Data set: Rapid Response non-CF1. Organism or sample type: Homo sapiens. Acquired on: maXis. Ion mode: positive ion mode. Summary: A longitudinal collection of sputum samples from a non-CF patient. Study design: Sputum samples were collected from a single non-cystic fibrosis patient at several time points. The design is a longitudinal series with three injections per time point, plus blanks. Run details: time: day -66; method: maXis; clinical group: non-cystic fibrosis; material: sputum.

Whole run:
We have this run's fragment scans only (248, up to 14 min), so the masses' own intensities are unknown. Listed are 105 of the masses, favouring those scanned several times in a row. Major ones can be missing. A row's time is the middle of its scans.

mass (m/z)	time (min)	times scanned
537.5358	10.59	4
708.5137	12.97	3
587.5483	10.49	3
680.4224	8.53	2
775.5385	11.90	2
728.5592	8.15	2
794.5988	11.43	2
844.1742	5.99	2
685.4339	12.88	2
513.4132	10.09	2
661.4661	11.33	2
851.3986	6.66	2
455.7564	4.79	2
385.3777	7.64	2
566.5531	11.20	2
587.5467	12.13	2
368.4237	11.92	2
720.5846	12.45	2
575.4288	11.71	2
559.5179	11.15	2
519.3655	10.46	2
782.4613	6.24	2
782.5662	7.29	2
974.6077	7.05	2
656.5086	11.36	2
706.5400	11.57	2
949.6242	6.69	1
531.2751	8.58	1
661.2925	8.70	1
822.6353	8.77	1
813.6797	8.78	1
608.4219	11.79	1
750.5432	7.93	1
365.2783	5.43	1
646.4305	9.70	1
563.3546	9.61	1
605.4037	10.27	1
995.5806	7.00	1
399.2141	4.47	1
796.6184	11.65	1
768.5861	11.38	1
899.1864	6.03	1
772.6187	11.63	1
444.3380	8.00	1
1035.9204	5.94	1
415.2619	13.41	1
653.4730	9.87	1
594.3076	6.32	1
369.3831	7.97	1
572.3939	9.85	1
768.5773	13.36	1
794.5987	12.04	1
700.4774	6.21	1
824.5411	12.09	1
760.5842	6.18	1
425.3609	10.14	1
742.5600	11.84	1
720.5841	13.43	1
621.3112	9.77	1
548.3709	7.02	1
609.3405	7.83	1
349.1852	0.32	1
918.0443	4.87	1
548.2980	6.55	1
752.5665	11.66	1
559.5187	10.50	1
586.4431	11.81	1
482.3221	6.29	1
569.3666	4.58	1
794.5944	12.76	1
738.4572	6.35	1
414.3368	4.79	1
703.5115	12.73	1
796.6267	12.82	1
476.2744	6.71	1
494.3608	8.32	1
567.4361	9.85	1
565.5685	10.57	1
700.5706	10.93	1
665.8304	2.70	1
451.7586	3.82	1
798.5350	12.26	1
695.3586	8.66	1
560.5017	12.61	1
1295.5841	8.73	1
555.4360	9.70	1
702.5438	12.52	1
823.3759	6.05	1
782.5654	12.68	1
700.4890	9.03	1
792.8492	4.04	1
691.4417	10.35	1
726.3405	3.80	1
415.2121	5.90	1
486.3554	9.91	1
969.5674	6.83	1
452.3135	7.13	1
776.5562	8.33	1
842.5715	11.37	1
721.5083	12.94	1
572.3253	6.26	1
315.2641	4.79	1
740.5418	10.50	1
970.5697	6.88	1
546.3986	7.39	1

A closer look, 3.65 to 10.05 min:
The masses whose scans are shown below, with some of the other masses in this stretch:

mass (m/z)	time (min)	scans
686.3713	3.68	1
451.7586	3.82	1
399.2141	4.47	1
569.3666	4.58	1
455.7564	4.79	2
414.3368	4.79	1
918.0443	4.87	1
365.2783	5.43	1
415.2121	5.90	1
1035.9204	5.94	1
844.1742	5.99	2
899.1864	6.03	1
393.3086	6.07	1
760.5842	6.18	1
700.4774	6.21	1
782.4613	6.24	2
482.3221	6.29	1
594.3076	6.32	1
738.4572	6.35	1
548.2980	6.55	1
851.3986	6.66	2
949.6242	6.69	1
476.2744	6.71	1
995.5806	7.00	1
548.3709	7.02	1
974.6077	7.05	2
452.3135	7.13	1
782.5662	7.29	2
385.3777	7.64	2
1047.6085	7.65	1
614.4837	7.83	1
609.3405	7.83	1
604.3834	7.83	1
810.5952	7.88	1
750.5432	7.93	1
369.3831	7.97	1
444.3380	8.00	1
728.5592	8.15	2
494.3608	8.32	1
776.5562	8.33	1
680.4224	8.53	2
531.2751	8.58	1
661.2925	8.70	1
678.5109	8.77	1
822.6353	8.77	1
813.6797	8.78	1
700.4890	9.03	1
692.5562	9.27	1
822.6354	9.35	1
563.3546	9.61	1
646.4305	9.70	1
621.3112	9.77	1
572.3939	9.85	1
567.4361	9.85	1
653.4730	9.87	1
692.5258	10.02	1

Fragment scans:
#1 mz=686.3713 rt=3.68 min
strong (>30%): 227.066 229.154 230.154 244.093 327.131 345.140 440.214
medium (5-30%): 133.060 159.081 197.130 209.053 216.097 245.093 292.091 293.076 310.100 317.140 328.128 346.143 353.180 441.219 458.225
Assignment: Ion C30H52N7O11+, likely [M+H]+ of C30H51N7O11; structure open. Confidence 0.76.
Peaks:
- 133.060 = C4H9N2O3+
- 159.081 = C11H11O+
- 216.097 = C8H14N3O4+
- 227.066 = C9H11N2O5+
- 229.154 = C11H21N2O3+
- 230.154 = C15H20NO+
- 245.093 = C13H13N2O3+
- 458.225 = C19H32N5O8+

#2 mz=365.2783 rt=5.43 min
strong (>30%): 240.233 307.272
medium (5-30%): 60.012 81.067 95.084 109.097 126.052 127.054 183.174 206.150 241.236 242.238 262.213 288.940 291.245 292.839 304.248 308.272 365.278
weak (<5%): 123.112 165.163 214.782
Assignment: [M+Na]+ of C19H38N2O3: Lauramidopropyl betaine, CCCCCCCCCCCC(=O)NCCC[N+](C)(C)CC(=O)[O-], or an isomer much like it. Confidence 0.92.
Peaks:
- 126.052 = C4H9NNaO2+
- 165.163 = C12H21+
- 183.174 = C12H23O+
- 206.150 = C11H21NNaO+
- 240.233 = C15H30NO+
- 262.213 = C15H29NNaO+
- 365.278 = precursor

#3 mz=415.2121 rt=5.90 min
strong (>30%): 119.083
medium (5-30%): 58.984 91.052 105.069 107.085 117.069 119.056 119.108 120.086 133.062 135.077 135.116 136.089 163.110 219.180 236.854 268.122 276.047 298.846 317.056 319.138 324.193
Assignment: Tentatively CC(=O)OCC(=CC(=O)O)CCC1C(C=O)=CC(O)C2C(C)(C)CCCC12C or a related isomer (C22H32O6, [M+Na]+). Confidence 0.57.
Candidates for C22H32O6 [M+Na]+, with the chance of each:
- 43% CC(=O)OCC(=CC(=O)O)CCC1C(C=O)=CC(O)C2C(C)(C)CCCC12C
- 57% none of these
Peaks:
- 105.069 = C8H9+
- 107.085 = C8H11+
- 117.069 = C9H9+
- 133.062 = C7H10NaO+
- 135.077 = C7H12NaO+
- 135.116 = C10H15+
- 136.089 = C9H12O+•
- 163.110 = C9H16NaO+
- 324.193 = C18H28O5+•

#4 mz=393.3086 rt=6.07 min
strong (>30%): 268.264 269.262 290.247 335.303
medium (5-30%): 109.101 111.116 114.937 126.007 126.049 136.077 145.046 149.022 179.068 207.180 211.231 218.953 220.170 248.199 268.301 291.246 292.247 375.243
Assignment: Likely Myristamidopropyl betaine, CCCCCCCCCCCCCC(=O)NCCC[N+](C)(C)CC(=O)[O-] or a close isomer (C21H42N2O3, [M+Na]+). Confidence 0.83.
Peaks:
- 109.101 = C8H13+
- 111.116 = C8H15+
- 179.068 = C8H12NaO3+
- 248.199 = C14H27NNaO+
- 268.264 = C17H34NO+
- 268.301 = C18H38N+
- 290.247 = C19H32NO+
- 335.303 = C19H40N2NaO+ loss of C2H2O2

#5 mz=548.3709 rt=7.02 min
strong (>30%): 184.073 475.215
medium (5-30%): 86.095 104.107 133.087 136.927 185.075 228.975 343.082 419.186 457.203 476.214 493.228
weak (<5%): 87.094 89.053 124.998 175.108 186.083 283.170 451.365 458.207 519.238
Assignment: Ion formula C28H55NO7P+; adduct and structure open. Confidence 0.97. Likely class: Glycerophospholipids.
Peaks:
- 104.107 = C5H14NO+
- 283.170 = C19H23O2+

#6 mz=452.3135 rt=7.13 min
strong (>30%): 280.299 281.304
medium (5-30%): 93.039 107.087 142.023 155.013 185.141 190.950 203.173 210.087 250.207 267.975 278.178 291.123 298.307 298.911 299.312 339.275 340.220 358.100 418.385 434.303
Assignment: Tentative composition C22H47NO6P+.

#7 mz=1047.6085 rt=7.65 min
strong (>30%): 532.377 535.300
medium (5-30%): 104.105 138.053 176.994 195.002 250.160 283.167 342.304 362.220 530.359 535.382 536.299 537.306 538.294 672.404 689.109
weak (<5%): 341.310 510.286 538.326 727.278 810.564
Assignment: Tentative composition C48H98NaO18P2+. Another ion of the same compound would help confirm this. Some main peaks are unassigned, so the spectrum may be mixed.

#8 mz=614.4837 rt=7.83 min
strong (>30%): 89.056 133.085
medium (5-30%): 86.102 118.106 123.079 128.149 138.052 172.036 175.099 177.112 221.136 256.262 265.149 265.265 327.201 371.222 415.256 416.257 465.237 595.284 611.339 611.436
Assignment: Tentative composition C31H68NO10+. Some main peaks are unassigned, so the spectrum may be mixed.

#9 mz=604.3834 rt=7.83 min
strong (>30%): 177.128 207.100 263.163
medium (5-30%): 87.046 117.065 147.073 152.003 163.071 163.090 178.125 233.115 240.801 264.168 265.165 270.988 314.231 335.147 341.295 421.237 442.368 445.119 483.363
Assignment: Tentatively Cc1cc(CCC(=O)OCCOCCOCCOC(=O)CCc2cc(C)c(O)c(C(C)(C)C)c2)cc(C(C)(C)C)c1O or a related isomer (C34H50O8, [M+NH4]+). Confidence 0.57.
Candidates for C34H50O8 [M+NH4]+, with the chance of each:
- 25% Cc1cc(CCC(=O)OCCOCCOCCOC(=O)CCc2cc(C)c(O)c(C(C)(C)C)c2)cc(C(C)(C)C)c1O
- 75% none of these
Peaks:
- 177.128 = C12H17O+
- 207.100 = C12H15O3+
- 263.163 = C16H23O3+
- 314.231 = C17H32NO4+
- 335.147 = C18H23O6+
- 442.368 = C29H48NO2+

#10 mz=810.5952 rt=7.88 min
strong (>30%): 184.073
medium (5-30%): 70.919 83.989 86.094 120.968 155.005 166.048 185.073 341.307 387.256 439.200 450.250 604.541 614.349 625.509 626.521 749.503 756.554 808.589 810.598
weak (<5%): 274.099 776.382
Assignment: Probably PC 38:4, C46H84NO8P, as [M+H]+. Confidence 0.74.
Peaks:
- 120.968 = C2H2O4P+
- 439.200 = C26H32O4P+
- 604.541 = C35H75NO4P+
- 756.554 = C42H79NO8P+ loss of C4H6
- 810.598 = precursor

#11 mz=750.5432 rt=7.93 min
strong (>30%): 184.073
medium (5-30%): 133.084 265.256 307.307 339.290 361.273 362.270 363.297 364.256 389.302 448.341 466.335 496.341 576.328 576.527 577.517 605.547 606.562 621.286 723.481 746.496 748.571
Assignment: Ion C43H77NO7P+, likely [M+H-H2O]+ of C43H78NO8P; structure open. Confidence 0.74. Likely class: Glycerophospholipids.
Peaks:
- 339.290 = C21H39O3+
- 361.273 = C23H37O3+
- 362.270 = C22H36NO3+
- 389.302 = C25H41O3+
- 448.341 = C27H46NO4+
- 496.341 = C24H51NO7P+
- 577.517 = C37H69O4+
- 605.547 = C39H73O4+
- 606.562 = C42H72NO+

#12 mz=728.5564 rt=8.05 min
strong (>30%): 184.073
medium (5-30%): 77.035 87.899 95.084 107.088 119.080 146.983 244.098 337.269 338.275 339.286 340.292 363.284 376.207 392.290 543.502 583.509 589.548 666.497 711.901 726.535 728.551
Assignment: Tentative composition C41H79NO7P+.
Peaks:
- 146.983 = C4H4O4P+
- 244.098 = C14H14NO3+
- 392.290 = C20H43NO4P+
- 583.509 = C39H67O3+
- 728.551 = precursor

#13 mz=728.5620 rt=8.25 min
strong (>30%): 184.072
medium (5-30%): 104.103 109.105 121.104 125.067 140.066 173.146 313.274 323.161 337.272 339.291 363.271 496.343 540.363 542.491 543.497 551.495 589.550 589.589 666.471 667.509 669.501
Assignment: Tentative composition C41H79NO7P+.
Peaks:
- 313.274 = C19H37O3+
- 323.161 = C14H28O6P+
- 337.272 = C21H37O3+
- 542.491 = C36H64NO2+
- 589.589 = C40H77O2+
- 667.509 = C39H72O6P+ loss of C2H7NO

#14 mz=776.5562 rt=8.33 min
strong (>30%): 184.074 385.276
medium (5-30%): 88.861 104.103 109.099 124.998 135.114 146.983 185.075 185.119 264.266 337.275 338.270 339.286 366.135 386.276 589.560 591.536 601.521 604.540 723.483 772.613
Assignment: Tentative composition C45H79NO7P+.
Peaks:
- 337.275 = C21H37O3+
- 338.270 = C20H36NO3+
- 385.276 = C28H35N+•
- 589.560 = C42H71N+•
- 591.536 = C38H71O4+

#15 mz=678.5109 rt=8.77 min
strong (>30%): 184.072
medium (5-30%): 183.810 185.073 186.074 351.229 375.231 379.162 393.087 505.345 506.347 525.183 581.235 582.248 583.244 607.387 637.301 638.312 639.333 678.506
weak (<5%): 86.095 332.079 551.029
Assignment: Probably PC 28:0, C36H72NO8P, as [M+H]+. Confidence 0.74.
Peaks:
- 375.231 = C19H36O5P+
- 678.506 = precursor

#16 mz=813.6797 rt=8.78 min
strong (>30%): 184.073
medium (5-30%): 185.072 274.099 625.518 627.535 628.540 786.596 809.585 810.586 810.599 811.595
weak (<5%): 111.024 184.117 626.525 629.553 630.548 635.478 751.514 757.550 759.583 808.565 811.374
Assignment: A weak lead: SM 42:2;O2, C47H93N2O6P, [M+H]+. Confidence 0.57.
Peaks:
- 626.525 = C37H73NO4P+
- 628.540 = C37H75NO4P+

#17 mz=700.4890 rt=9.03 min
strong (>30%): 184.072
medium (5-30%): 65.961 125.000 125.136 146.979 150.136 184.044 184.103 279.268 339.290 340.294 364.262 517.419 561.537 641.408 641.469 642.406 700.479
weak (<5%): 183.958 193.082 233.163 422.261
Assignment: Ion C38H71NO8P+, likely [M+H]+ of C38H70NO8P; structure open. Confidence 0.74. Likely class: Glycerophospholipids.
Peaks:
- 125.000 = C2H6O4P+
- 279.268 = C19H35O+
- 339.290 = C21H39O3+

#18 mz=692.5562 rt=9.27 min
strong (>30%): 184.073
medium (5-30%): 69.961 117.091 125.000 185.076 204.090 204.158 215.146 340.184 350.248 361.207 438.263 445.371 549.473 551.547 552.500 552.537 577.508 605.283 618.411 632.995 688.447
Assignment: Ion C38H79NO7P+, likely [M+H]+ of C38H78NO7P; structure open. Confidence 0.79. Likely class: Glycerophospholipids.
Peaks:
- 117.091 = C6H13O2+
- 125.000 = C2H6O4P+
- 204.158 = C10H22NO3+
- 438.263 = C20H41NO7P+
- 552.500 = C34H66NO4+
- 552.537 = C35H70NO3+

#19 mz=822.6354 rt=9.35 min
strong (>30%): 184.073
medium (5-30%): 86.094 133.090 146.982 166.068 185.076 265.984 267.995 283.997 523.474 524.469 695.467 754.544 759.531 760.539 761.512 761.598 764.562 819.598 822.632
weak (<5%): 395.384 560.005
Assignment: Probably PC O-40:5, C48H88NO7P, as [M+H]+. Confidence 0.76.
Peaks:
- 524.469 = C32H62NO4+
- 764.562 = C44H79NO7P+ loss of C4H10
- 822.632 = precursor

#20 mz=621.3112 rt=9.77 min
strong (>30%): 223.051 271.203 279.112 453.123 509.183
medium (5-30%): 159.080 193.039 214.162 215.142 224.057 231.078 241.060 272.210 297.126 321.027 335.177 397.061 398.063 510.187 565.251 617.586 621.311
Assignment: Ion C33H51O7P2+, likely [M+H]+ of C33H50O7P2; structure open. Confidence 0.91.
Peaks:
- 159.080 = C11H11O+
- 193.039 = C3H15O5P2+
- 215.142 = C15H19O+
- 223.051 = C11H12O3P+
- 231.078 = C10H16O4P+
- 279.112 = C8H25O6P2+
- 321.027 = C11H15O7P2+
- 397.061 = C17H19O7P2+
- 453.123 = C21H27O7P2+
- 509.183 = C25H35O7P2+
- 621.311 = precursor

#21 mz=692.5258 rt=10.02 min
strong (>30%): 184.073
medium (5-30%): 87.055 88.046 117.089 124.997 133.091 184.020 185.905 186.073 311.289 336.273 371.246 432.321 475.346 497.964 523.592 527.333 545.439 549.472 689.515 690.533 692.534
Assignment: Probably PC 29:0, C37H74NO8P, as [M+H]+. Confidence 0.74.
Peaks:
- 336.273 = C17H38NO5+
- 432.321 = C23H47NO4P+

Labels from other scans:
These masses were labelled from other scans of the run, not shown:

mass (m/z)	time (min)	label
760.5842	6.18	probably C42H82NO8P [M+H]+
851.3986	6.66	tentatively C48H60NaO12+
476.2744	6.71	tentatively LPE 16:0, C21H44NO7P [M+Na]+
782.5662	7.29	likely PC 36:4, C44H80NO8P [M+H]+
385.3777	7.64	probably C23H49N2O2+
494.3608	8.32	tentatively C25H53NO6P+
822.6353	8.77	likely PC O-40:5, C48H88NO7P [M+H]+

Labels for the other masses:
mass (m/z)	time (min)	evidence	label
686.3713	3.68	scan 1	probably C30H51N7O11 [M+H]+
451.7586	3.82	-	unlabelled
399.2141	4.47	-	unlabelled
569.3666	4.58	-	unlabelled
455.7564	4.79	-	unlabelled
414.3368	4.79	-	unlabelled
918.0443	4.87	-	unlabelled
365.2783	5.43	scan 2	Lauramidopropyl betaine or an isomer, C19H38N2O3 [M+Na]+, usually a lab contaminant
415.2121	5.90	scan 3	tentatively CC(=O)OCC(=CC(=O)O)CCC1C(C=O)=CC(O)C2C(C)(C)CCCC12C or an isomer, C22H32O6 [M+Na]+
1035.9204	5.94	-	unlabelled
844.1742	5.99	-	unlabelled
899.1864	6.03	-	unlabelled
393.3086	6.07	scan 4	likely Myristamidopropyl betaine or an isomer, C21H42N2O3 [M+Na]+, usually a lab contaminant
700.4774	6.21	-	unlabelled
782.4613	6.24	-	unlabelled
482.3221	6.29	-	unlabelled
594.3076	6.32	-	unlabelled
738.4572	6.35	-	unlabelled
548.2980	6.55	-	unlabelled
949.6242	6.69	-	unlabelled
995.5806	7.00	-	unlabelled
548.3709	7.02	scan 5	C28H55NO7P+
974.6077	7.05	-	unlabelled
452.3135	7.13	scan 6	tentatively C22H47NO6P+
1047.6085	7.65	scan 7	tentatively C48H98NaO18P2+ (the spectrum may be mixed)
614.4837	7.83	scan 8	tentatively C31H68NO10+ (the spectrum may be mixed)
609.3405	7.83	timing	probably [M+Na]+ of the molecule that gives 604.3834 (C34H50O8), usually a lab contaminant
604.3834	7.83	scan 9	tentatively Cc1cc(CCC(=O)OCCOCCOCCOC(=O)CCc2cc(C)c(O)c(C(C)(C)C)c2)cc(C(C)(C)C)c1O or an isomer, C34H50O8 [M+NH4]+, usually a lab contaminant
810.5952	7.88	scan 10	likely PC 38:4, C46H84NO8P [M+H]+
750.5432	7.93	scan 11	probably C43H78NO8P [M+H-H2O]+
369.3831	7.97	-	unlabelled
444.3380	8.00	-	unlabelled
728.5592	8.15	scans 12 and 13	tentatively C41H79NO7P+
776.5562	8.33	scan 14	tentatively C45H79NO7P+
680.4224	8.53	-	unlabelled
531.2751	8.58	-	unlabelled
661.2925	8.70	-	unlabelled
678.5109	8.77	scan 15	likely PC 28:0, C36H72NO8P [M+H]+
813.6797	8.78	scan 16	tentatively SM 42:2;O2, C47H93N2O6P [M+H]+
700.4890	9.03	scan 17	probably C38H70NO8P [M+H]+
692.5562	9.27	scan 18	probably C38H78NO7P [M+H]+
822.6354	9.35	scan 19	likely PC O-40:5, C48H88NO7P [M+H]+
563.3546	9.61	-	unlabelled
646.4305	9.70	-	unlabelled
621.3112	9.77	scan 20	probably C33H50O7P2 [M+H]+
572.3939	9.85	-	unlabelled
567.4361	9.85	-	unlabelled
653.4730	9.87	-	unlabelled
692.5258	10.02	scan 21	likely PC 29:0, C37H74NO8P [M+H]+

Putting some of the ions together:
- At 7.83 min, 2 masses probably come from one molecule, tentatively Cc1cc(CCC(=O)OCCOCCOCCOC(=O)CCc2cc(C)c(O)c(C(C)(C)C)c2)cc(C(C)(C)C)c1O or an isomer (C34H50O8), usually a lab contaminant: 604.3834 [M+NH4]+ and 609.3405 [M+Na]+.